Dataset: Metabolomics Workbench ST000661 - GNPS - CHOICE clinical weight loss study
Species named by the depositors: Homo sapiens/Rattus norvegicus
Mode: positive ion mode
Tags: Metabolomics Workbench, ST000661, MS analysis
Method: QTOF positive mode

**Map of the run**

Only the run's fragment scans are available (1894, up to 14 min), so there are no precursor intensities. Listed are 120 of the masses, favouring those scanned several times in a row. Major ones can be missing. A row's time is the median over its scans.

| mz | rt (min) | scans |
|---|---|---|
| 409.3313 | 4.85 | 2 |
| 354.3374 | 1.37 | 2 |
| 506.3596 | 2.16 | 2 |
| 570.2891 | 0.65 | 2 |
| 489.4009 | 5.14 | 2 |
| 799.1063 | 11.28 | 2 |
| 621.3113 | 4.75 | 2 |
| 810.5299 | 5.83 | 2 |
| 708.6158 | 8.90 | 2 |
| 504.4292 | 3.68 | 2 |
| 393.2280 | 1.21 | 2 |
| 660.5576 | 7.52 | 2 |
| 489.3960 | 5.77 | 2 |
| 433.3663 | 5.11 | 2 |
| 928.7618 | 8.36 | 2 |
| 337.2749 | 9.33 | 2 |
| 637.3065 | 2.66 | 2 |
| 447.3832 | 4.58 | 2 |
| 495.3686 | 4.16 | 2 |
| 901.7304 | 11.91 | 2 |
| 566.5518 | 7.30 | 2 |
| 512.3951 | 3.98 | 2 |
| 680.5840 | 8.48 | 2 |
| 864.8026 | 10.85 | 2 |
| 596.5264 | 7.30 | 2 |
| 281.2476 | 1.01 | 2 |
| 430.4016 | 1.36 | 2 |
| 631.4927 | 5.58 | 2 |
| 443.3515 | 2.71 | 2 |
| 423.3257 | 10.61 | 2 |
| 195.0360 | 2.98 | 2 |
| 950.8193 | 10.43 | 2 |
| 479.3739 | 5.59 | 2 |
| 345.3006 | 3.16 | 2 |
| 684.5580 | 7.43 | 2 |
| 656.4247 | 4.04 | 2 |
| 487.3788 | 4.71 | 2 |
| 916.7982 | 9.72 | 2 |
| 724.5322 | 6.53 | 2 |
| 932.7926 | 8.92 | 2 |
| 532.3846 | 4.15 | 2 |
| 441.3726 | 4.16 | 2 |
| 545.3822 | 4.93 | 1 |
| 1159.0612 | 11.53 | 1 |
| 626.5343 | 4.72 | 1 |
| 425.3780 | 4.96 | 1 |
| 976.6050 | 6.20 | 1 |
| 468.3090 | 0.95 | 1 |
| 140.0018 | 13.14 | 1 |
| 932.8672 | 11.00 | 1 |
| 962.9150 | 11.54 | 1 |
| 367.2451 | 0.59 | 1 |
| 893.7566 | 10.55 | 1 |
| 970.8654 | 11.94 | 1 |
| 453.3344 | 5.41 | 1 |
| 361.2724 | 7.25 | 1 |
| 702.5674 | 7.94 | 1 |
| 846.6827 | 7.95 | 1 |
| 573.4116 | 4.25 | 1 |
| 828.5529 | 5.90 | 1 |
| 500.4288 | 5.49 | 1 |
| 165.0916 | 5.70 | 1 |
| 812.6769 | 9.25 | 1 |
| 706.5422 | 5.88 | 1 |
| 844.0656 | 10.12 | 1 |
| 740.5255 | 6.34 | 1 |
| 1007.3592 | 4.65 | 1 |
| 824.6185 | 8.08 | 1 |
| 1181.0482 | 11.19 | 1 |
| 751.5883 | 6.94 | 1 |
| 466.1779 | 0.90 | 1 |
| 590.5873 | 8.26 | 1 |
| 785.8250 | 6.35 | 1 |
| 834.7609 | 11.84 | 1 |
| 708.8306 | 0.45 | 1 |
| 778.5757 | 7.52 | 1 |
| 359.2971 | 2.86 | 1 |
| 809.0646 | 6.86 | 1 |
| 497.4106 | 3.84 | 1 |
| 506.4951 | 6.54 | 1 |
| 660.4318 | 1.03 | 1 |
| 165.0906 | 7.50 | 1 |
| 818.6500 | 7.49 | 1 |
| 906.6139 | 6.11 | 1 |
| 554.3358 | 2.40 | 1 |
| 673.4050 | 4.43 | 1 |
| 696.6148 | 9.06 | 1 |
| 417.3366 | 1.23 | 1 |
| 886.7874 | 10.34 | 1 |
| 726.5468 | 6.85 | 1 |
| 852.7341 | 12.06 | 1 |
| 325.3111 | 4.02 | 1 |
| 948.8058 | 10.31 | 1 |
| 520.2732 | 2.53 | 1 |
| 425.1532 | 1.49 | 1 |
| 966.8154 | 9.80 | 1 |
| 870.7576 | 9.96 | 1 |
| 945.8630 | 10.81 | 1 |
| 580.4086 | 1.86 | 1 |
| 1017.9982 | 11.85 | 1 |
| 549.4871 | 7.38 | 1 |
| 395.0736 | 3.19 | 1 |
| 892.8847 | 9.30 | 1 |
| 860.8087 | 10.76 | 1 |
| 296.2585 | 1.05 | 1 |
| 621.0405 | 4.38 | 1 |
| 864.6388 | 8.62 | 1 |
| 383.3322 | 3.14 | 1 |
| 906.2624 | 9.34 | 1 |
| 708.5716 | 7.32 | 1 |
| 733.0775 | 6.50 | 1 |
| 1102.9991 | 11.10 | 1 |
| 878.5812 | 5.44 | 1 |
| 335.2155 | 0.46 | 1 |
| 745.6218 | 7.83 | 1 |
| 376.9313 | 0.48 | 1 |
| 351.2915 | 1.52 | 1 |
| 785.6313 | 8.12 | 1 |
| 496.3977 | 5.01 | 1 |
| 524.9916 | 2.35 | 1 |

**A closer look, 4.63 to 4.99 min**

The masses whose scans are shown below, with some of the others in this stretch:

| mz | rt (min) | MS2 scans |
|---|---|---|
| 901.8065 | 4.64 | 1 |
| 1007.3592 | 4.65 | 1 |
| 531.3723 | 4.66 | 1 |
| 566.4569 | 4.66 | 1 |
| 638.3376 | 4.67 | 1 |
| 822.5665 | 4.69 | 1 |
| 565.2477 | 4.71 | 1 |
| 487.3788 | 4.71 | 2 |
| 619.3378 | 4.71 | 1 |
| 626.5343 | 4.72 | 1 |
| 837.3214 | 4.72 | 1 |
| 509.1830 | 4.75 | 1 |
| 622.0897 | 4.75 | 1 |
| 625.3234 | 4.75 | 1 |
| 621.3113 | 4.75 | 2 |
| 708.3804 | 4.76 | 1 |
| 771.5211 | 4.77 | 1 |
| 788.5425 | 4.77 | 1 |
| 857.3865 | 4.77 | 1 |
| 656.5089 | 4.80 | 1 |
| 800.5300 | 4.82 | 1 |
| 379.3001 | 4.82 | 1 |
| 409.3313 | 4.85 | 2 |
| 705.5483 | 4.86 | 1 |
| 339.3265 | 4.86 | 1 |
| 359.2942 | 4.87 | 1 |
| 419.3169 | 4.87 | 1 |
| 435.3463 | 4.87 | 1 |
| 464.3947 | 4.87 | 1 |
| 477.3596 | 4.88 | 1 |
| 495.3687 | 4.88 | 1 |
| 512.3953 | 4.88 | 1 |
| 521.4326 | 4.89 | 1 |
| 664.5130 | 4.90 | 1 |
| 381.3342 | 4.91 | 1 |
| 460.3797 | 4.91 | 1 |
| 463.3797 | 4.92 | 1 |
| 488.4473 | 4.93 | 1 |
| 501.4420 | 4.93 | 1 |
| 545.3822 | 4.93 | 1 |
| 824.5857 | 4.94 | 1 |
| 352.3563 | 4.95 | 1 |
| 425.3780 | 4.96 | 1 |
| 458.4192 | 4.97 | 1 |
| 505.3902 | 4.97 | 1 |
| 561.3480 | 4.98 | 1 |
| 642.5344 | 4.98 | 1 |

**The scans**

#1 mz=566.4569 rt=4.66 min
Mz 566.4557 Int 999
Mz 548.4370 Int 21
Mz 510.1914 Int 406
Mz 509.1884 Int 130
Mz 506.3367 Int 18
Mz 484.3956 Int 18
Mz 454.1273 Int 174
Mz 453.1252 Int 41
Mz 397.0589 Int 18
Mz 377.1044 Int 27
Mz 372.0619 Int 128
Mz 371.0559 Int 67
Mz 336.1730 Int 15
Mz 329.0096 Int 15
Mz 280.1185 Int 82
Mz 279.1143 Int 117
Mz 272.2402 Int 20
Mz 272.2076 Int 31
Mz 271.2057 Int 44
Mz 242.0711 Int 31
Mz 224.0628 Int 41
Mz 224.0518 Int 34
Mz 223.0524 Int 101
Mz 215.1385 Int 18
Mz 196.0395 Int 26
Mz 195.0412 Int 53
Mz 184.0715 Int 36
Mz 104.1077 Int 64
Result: Best ion formula, uncertain: C30H65NO6P+.

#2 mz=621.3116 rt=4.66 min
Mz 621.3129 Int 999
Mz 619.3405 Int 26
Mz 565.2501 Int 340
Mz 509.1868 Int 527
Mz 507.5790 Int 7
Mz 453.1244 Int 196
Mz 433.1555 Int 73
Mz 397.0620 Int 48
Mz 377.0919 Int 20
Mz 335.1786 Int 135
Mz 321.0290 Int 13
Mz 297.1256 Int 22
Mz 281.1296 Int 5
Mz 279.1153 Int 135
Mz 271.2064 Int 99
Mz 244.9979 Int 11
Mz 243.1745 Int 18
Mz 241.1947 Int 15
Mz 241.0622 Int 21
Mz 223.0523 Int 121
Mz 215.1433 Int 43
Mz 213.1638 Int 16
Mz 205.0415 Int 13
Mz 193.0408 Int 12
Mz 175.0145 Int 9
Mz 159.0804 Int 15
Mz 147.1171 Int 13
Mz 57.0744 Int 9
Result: C33H51O7P2+; most likely C33H50O7P2 as [M+H]+. No structure assigned. Class: Benzene and substituted derivatives.
Annotated peaks:
- 215.1433: C15H19O+
- 223.0523: C11H12O3P+
- 271.2064: C19H27O+
- 279.1153: C15H20O3P+
- 297.1256: C15H22O4P+
- 397.0620: C17H19O7P2+
- 433.1555: C19H31O7P2+
- 453.1244: C21H27O7P2+
- 509.1868: C25H35O7P2+
- 565.2501: C29H43O7P2+ (loss of C4H8)
- 621.3129: C33H51O7P2+ precursor

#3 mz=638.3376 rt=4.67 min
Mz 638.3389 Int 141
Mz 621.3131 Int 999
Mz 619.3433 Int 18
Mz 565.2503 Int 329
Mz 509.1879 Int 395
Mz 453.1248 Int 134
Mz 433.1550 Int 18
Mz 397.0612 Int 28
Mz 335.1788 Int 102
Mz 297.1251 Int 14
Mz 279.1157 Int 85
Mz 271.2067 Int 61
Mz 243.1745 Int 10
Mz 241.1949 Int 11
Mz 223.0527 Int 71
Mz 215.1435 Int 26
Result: Best ion formula, uncertain: C33H54NO7P2+.
Annotated peaks:
- 223.0527: C11H12O3P+
- 271.2067: C19H27O+
- 453.1248: C21H27O7P2+
- 509.1879: C25H35O7P2+
- 565.2503: C29H43O7P2+ (loss of C4H11N)
- 621.3131: C33H51O7P2+ (loss of NH3)
- 638.3389: C33H54NO7P2+ precursor
Ranked candidates for C33H50O7P2 [M+NH4]+:
- CC(C)(C)c1ccc(OP2OCC3(CO2)COP(=O)(Oc2ccc(C(C)(C)C)cc2C(C)(C)C)OC3)c(C(C)(C)C)c1: 0.39
- not listed: 0.61

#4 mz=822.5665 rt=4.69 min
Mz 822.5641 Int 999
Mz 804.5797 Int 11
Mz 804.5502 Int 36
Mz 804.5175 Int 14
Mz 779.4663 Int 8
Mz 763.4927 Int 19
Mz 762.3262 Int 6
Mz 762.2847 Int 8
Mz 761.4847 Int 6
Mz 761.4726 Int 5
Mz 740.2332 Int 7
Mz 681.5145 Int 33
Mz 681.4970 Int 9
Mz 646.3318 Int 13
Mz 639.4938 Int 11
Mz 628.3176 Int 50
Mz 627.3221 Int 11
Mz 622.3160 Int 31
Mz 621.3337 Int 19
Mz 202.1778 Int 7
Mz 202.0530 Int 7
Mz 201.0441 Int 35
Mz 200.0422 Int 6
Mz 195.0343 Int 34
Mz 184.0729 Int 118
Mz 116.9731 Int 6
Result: C46H81NO9P+; most likely C46H80NO9P as [M+H]+. No structure assigned. Class: Glycerophospholipids.
Annotated peaks:
- 116.9731: C3H2O3P+
- 184.0729: C5H15NO4P+
- 681.5145: C43H69O6+
- 763.4927: C43H72O9P+ (loss of C3H9N)
- 804.5502: C46H79NO8P+ (loss of H2O)
- 822.5641: C46H81NO9P+ precursor

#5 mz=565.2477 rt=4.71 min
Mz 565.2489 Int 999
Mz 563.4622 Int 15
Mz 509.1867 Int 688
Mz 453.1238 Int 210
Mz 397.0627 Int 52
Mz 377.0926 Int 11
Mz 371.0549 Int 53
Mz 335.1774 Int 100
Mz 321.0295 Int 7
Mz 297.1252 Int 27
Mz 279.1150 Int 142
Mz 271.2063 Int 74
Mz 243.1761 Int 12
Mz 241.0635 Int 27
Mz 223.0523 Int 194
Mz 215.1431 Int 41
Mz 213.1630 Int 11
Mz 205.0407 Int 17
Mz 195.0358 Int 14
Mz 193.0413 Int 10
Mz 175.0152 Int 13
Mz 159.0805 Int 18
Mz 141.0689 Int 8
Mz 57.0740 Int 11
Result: Best ion formula, uncertain: C29H43O7P2+.
Annotated peaks:
- 215.1431: C15H19O+
- 223.0523: C11H12O3P+
- 271.2063: C19H27O+
- 279.1150: C15H20O3P+
- 397.0627: C17H19O7P2+
- 453.1238: C21H27O7P2+
- 509.1867: C25H35O7P2+ (loss of C4H8)
- 565.2489: C29H43O7P2+ precursor

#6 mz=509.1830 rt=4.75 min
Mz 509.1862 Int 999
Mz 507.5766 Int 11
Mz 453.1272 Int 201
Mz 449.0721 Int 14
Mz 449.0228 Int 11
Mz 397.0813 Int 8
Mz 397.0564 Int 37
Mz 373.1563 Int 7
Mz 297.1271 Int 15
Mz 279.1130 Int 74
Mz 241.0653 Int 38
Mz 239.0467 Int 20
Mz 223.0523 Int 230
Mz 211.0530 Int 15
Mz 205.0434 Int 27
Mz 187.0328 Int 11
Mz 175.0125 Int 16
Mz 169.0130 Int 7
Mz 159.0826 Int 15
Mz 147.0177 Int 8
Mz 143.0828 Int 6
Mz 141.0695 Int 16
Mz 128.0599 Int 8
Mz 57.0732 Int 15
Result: Reads as metal adduct ion.

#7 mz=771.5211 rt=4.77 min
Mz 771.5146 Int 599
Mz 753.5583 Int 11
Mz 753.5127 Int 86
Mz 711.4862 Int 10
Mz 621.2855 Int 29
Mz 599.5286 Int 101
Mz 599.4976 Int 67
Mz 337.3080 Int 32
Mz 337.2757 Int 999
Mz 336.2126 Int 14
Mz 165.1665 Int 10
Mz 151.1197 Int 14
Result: C42H76O10P+; most likely C42H75O10P as [M+H]+. No structure assigned.
Annotated peaks:
- 337.2757: C21H37O3+
- 599.5286: C36H71O6+
- 753.5127: C42H74O9P+ (loss of H2O)
- 771.5146: C42H76O10P+ precursor

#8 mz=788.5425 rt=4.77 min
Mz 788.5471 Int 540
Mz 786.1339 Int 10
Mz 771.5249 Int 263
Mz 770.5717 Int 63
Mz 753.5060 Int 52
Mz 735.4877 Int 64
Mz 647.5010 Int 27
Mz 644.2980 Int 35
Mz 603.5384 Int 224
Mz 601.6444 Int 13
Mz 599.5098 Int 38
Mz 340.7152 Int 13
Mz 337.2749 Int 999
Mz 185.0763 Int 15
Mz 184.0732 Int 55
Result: Appears at about the same time as scan 7, and together they fit one molecule, C42H75O10P, as [M+H]+ there and [M+NH4]+ here. So this ion is probably C42H79NO10P+.
Annotated peaks:
- 184.0732: C5H15NO4P+
- 337.2749: C21H37O3+
- 603.5384: C39H71O4+
- 753.5060: C42H74O9P+ (loss of H2O + NH3)
- 788.5471: C42H79NO10P+ precursor

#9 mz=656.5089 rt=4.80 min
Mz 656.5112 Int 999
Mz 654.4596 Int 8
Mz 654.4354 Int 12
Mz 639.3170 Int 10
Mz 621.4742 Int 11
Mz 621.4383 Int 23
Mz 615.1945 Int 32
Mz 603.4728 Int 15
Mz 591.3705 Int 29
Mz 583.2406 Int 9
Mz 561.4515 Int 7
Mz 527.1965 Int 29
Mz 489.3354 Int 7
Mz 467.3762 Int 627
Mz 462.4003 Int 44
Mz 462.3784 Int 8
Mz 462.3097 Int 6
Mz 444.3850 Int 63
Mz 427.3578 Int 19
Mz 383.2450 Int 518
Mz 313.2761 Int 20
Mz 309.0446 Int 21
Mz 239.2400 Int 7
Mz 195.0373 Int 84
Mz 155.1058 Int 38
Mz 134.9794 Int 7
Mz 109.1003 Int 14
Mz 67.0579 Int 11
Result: Best ion formula, uncertain: C37H70NO8+.
Annotated peaks:
- 383.2450: C21H35O6+
- 467.3762: C28H51O5+
- 656.5112: C37H70NO8+ precursor

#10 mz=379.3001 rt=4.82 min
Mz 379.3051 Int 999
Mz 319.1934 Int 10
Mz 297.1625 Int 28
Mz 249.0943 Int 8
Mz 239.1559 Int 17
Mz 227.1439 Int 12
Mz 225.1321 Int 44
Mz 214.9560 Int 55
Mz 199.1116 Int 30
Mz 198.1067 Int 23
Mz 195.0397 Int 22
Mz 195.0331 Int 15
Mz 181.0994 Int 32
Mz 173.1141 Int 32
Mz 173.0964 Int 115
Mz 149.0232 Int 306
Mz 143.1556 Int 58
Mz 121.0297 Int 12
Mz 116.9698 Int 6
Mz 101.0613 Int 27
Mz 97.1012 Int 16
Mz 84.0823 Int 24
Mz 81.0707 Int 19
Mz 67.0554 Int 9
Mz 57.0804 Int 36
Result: Fragments with one fitting formula: 143.1556 C8H19N2+, 97.1012 C7H13+, 81.0707 C6H9+. No confident formula. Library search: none.

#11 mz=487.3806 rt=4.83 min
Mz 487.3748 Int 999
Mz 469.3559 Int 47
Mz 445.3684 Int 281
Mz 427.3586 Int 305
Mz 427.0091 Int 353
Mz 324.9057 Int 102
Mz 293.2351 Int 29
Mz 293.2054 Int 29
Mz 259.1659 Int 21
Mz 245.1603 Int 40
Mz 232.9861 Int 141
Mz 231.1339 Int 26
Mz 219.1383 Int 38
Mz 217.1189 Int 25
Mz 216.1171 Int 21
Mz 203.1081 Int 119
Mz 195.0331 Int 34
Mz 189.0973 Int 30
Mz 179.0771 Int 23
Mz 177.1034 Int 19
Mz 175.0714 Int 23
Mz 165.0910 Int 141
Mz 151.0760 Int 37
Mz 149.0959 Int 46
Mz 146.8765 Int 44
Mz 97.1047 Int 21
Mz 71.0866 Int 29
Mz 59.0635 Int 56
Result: Neutral losses: C2H2O to 445.3684, C2H4O2 to 427.3586. Fragments with one fitting formula: 71.0866 C5H11+. No confident formula. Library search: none.

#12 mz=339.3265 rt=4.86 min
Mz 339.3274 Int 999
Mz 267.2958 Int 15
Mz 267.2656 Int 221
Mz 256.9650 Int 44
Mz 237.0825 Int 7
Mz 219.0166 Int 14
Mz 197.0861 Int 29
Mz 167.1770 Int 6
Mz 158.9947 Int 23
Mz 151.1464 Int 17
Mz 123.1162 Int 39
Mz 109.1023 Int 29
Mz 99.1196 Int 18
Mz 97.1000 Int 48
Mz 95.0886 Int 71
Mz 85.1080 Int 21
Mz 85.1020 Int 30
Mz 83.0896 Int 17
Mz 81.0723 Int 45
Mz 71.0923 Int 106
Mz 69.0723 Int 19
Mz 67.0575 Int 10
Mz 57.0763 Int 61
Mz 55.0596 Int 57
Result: The ion is C22H43O2+. This scan alone may not settle the call.

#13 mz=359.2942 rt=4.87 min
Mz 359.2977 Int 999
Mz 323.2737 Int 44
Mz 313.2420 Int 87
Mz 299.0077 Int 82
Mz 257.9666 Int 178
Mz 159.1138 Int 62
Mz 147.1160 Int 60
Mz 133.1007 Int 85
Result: The ion is C24H39O2+. This scan alone may not settle the call.

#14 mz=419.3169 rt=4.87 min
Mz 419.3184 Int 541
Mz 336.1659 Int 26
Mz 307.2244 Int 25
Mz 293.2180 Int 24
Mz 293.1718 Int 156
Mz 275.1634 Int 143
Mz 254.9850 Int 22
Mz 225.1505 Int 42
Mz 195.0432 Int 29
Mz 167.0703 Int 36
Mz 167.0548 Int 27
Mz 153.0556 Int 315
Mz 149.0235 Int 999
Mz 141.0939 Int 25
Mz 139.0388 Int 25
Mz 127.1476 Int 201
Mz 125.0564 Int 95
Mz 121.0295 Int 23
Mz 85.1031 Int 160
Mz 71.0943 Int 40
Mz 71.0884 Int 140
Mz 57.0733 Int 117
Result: [M+H]+ of C26H42O4; probably Diisononyl phthalate, CC(C)CCCCCCOC(=O)c1ccccc1C(=O)OCCCCCCC(C)C or a near isomer. Class: Benzene and substituted derivatives.
Annotated peaks:
- 127.1476: C9H19+
- 149.0235: C8H5O3+
- 153.0556: C8H9O3+
- 225.1505: C13H21O3+
- 275.1634: C17H23O3+
- 419.3184: C26H43O4+ precursor

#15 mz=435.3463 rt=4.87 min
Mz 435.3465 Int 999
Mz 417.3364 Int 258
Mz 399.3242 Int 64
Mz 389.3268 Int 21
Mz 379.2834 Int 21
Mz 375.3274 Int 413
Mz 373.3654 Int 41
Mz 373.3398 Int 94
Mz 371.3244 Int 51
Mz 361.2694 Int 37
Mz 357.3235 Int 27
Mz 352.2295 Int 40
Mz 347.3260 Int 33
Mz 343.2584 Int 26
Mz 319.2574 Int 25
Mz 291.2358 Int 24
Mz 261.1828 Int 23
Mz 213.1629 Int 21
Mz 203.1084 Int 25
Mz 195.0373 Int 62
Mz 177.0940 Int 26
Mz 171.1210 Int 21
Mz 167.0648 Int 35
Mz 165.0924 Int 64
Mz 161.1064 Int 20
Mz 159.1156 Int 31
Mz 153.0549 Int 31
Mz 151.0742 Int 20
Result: Best ion formula, uncertain: C27H47O4+. This scan alone may not settle the call.
Annotated peaks:
- 153.0549: C8H9O3+
- 165.0924: C10H13O2+
- 203.1084: C13H15O2+
- 213.1629: C16H21+
- 375.3274: C25H43O2+ (loss of C2H4O2)
- 379.2834: C23H39O4+ (loss of C4H8)
- 399.3242: C27H43O2+ (loss of 2 H2O)
- 417.3364: C27H45O3+ (loss of H2O)
- 435.3465: C27H47O4+ precursor

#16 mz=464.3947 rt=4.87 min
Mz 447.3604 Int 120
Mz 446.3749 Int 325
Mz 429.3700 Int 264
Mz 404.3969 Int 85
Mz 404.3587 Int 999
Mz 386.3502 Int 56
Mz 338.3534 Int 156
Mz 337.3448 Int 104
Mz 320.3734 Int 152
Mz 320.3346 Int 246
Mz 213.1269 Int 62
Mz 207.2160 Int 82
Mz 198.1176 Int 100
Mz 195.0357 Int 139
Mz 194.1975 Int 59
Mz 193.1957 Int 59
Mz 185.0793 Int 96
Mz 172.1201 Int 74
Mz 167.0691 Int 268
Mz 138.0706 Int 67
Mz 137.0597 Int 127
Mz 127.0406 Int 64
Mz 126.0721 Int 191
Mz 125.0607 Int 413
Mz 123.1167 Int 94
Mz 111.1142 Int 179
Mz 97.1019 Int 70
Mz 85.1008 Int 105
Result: Fragments with one fitting formula: 125.0607 C7H9O2+, 123.1167 C9H15+, 97.1019 C7H13+, 85.1008 C6H13+. No confident formula. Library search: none.

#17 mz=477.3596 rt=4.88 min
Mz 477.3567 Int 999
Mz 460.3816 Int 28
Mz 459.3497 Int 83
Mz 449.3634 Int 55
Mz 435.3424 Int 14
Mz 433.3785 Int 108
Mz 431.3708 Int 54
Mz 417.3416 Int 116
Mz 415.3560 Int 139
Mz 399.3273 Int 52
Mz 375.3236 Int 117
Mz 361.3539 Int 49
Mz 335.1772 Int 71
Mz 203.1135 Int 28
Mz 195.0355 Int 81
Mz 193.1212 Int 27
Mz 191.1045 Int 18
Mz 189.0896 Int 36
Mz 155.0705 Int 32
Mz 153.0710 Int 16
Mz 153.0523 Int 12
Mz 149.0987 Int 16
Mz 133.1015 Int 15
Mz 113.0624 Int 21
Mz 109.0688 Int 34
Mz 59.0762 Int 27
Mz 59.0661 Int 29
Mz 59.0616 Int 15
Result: Best ion formula, uncertain: C29H49O5+.

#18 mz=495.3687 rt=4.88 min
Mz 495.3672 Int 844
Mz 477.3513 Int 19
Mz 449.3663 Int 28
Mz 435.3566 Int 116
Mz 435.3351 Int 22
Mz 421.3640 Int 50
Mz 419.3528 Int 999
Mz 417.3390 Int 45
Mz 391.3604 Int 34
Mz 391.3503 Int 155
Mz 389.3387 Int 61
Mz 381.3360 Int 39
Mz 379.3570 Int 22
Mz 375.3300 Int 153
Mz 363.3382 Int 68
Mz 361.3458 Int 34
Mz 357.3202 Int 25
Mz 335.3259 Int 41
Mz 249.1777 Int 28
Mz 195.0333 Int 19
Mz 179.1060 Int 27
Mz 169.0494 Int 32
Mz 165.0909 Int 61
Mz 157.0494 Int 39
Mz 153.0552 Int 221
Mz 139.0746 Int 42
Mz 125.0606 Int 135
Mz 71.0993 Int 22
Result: Best ion formula, uncertain: C29H51O6+. This scan alone may not settle the call.
Annotated peaks:
- 125.0606: C7H9O2+
- 139.0746: C8H11O2+
- 153.0552: C8H9O3+
- 165.0909: C10H13O2+
- 417.3390: C27H45O3+ (loss of C2H6O3)
- 419.3528: C27H47O3+ (loss of C2H4O3)
- 495.3672: C29H51O6+ precursor

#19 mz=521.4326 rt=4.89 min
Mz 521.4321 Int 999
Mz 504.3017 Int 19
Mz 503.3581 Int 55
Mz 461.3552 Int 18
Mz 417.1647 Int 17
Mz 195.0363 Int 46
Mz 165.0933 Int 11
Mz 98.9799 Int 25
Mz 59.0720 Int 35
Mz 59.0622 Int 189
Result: The ion is C31H57N2O4+. This ion alone may not settle the call.

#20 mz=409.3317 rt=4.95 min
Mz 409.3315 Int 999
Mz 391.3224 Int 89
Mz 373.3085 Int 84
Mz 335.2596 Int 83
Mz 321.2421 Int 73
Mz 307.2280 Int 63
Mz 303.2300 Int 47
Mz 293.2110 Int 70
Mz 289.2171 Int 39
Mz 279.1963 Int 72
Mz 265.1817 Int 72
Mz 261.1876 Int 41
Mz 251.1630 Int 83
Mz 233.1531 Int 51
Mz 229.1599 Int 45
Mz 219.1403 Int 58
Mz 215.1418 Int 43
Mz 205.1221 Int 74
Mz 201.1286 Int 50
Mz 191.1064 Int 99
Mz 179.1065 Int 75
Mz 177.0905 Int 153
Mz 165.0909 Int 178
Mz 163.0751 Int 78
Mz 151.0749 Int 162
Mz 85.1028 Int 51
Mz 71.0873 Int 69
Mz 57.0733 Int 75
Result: Best ion formula, uncertain: C25H45O4+. This scan alone may not settle the call.
Annotated peaks:
- 151.0749: C9H11O2+
- 163.0751: C10H11O2+
- 165.0909: C10H13O2+
- 177.0905: C11H13O2+
- 179.1065: C11H15O2+
- 191.1064: C12H15O2+
- 201.1286: C14H17O+
- 205.1221: C13H17O2+
- 251.1630: C15H23O3+
- 265.1817: C16H25O3+
- 279.1963: C17H27O3+
- 293.2110: C18H29O3+
- 307.2280: C19H31O3+
- 321.2421: C20H33O3+ (loss of C5H12O)
- 335.2596: C21H35O3+ (loss of C4H10O)
- 373.3085: C25H41O2+ (loss of 2 H2O)
- 391.3224: C25H43O3+ (loss of H2O)
- 409.3315: C25H45O4+ precursor

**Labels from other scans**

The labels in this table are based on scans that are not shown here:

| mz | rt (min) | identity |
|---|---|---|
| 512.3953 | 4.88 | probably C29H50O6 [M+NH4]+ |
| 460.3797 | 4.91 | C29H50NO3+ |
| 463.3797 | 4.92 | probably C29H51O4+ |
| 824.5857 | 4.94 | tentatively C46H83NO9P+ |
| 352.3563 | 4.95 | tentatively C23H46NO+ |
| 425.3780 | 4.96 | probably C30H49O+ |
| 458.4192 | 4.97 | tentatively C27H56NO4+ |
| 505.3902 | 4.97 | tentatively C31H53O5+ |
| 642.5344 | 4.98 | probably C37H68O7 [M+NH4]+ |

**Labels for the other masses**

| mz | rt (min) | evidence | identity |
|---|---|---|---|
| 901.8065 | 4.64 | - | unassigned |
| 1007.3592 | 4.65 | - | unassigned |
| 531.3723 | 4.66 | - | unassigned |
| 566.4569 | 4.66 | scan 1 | tentatively C30H65NO6P+ |
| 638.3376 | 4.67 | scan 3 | tentatively C33H54NO7P2+ |
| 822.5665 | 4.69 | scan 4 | probably C46H80NO9P [M+H]+ |
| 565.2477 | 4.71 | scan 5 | tentatively C29H43O7P2+ |
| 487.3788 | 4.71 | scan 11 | unassigned |
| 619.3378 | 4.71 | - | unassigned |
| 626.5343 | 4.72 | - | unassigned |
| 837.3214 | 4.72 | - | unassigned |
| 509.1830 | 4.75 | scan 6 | probably a metal adduct ion |
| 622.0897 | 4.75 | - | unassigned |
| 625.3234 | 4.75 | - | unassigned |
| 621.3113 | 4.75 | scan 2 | probably C33H50O7P2 [M+H]+ |
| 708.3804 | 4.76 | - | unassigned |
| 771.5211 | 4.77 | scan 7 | probably C42H75O10P [M+H]+ |
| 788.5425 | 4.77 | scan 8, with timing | probably [M+NH4]+ of the molecule that gives 771.5211 (C42H75O10P) |
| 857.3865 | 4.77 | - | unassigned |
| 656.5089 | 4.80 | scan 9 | tentatively C37H70NO8+ |
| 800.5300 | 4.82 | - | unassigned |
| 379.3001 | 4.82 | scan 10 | unassigned |
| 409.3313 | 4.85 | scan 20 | tentatively C25H45O4+ |
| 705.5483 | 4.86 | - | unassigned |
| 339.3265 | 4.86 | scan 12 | probably C22H43O2+ |
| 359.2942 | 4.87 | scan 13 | probably C24H39O2+ |
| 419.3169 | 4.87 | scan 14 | likely Diisononyl phthalate or an isomer, C26H42O4 [M+H]+, usually a lab contaminant |
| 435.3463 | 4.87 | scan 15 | tentatively C27H47O4+ |
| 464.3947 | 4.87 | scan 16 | unassigned |
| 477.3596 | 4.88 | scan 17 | tentatively C29H49O5+ |
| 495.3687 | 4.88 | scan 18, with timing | probably [M+H]+ of the molecule that gives 512.3953 (C29H50O6) |
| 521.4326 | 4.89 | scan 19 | probably C31H57N2O4+ |
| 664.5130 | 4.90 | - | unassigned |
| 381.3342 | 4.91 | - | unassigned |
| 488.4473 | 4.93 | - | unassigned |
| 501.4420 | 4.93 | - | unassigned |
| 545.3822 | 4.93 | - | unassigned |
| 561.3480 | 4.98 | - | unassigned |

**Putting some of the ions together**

- At 4.77 min, 2 masses probably come from one molecule, C42H75O10P: 771.5211 [M+H]+ and 788.5425 [M+NH4]+.
- At 4.88 min, 2 masses probably come from one molecule, C29H50O6: 512.3953 [M+NH4]+ and 495.3687 [M+H]+.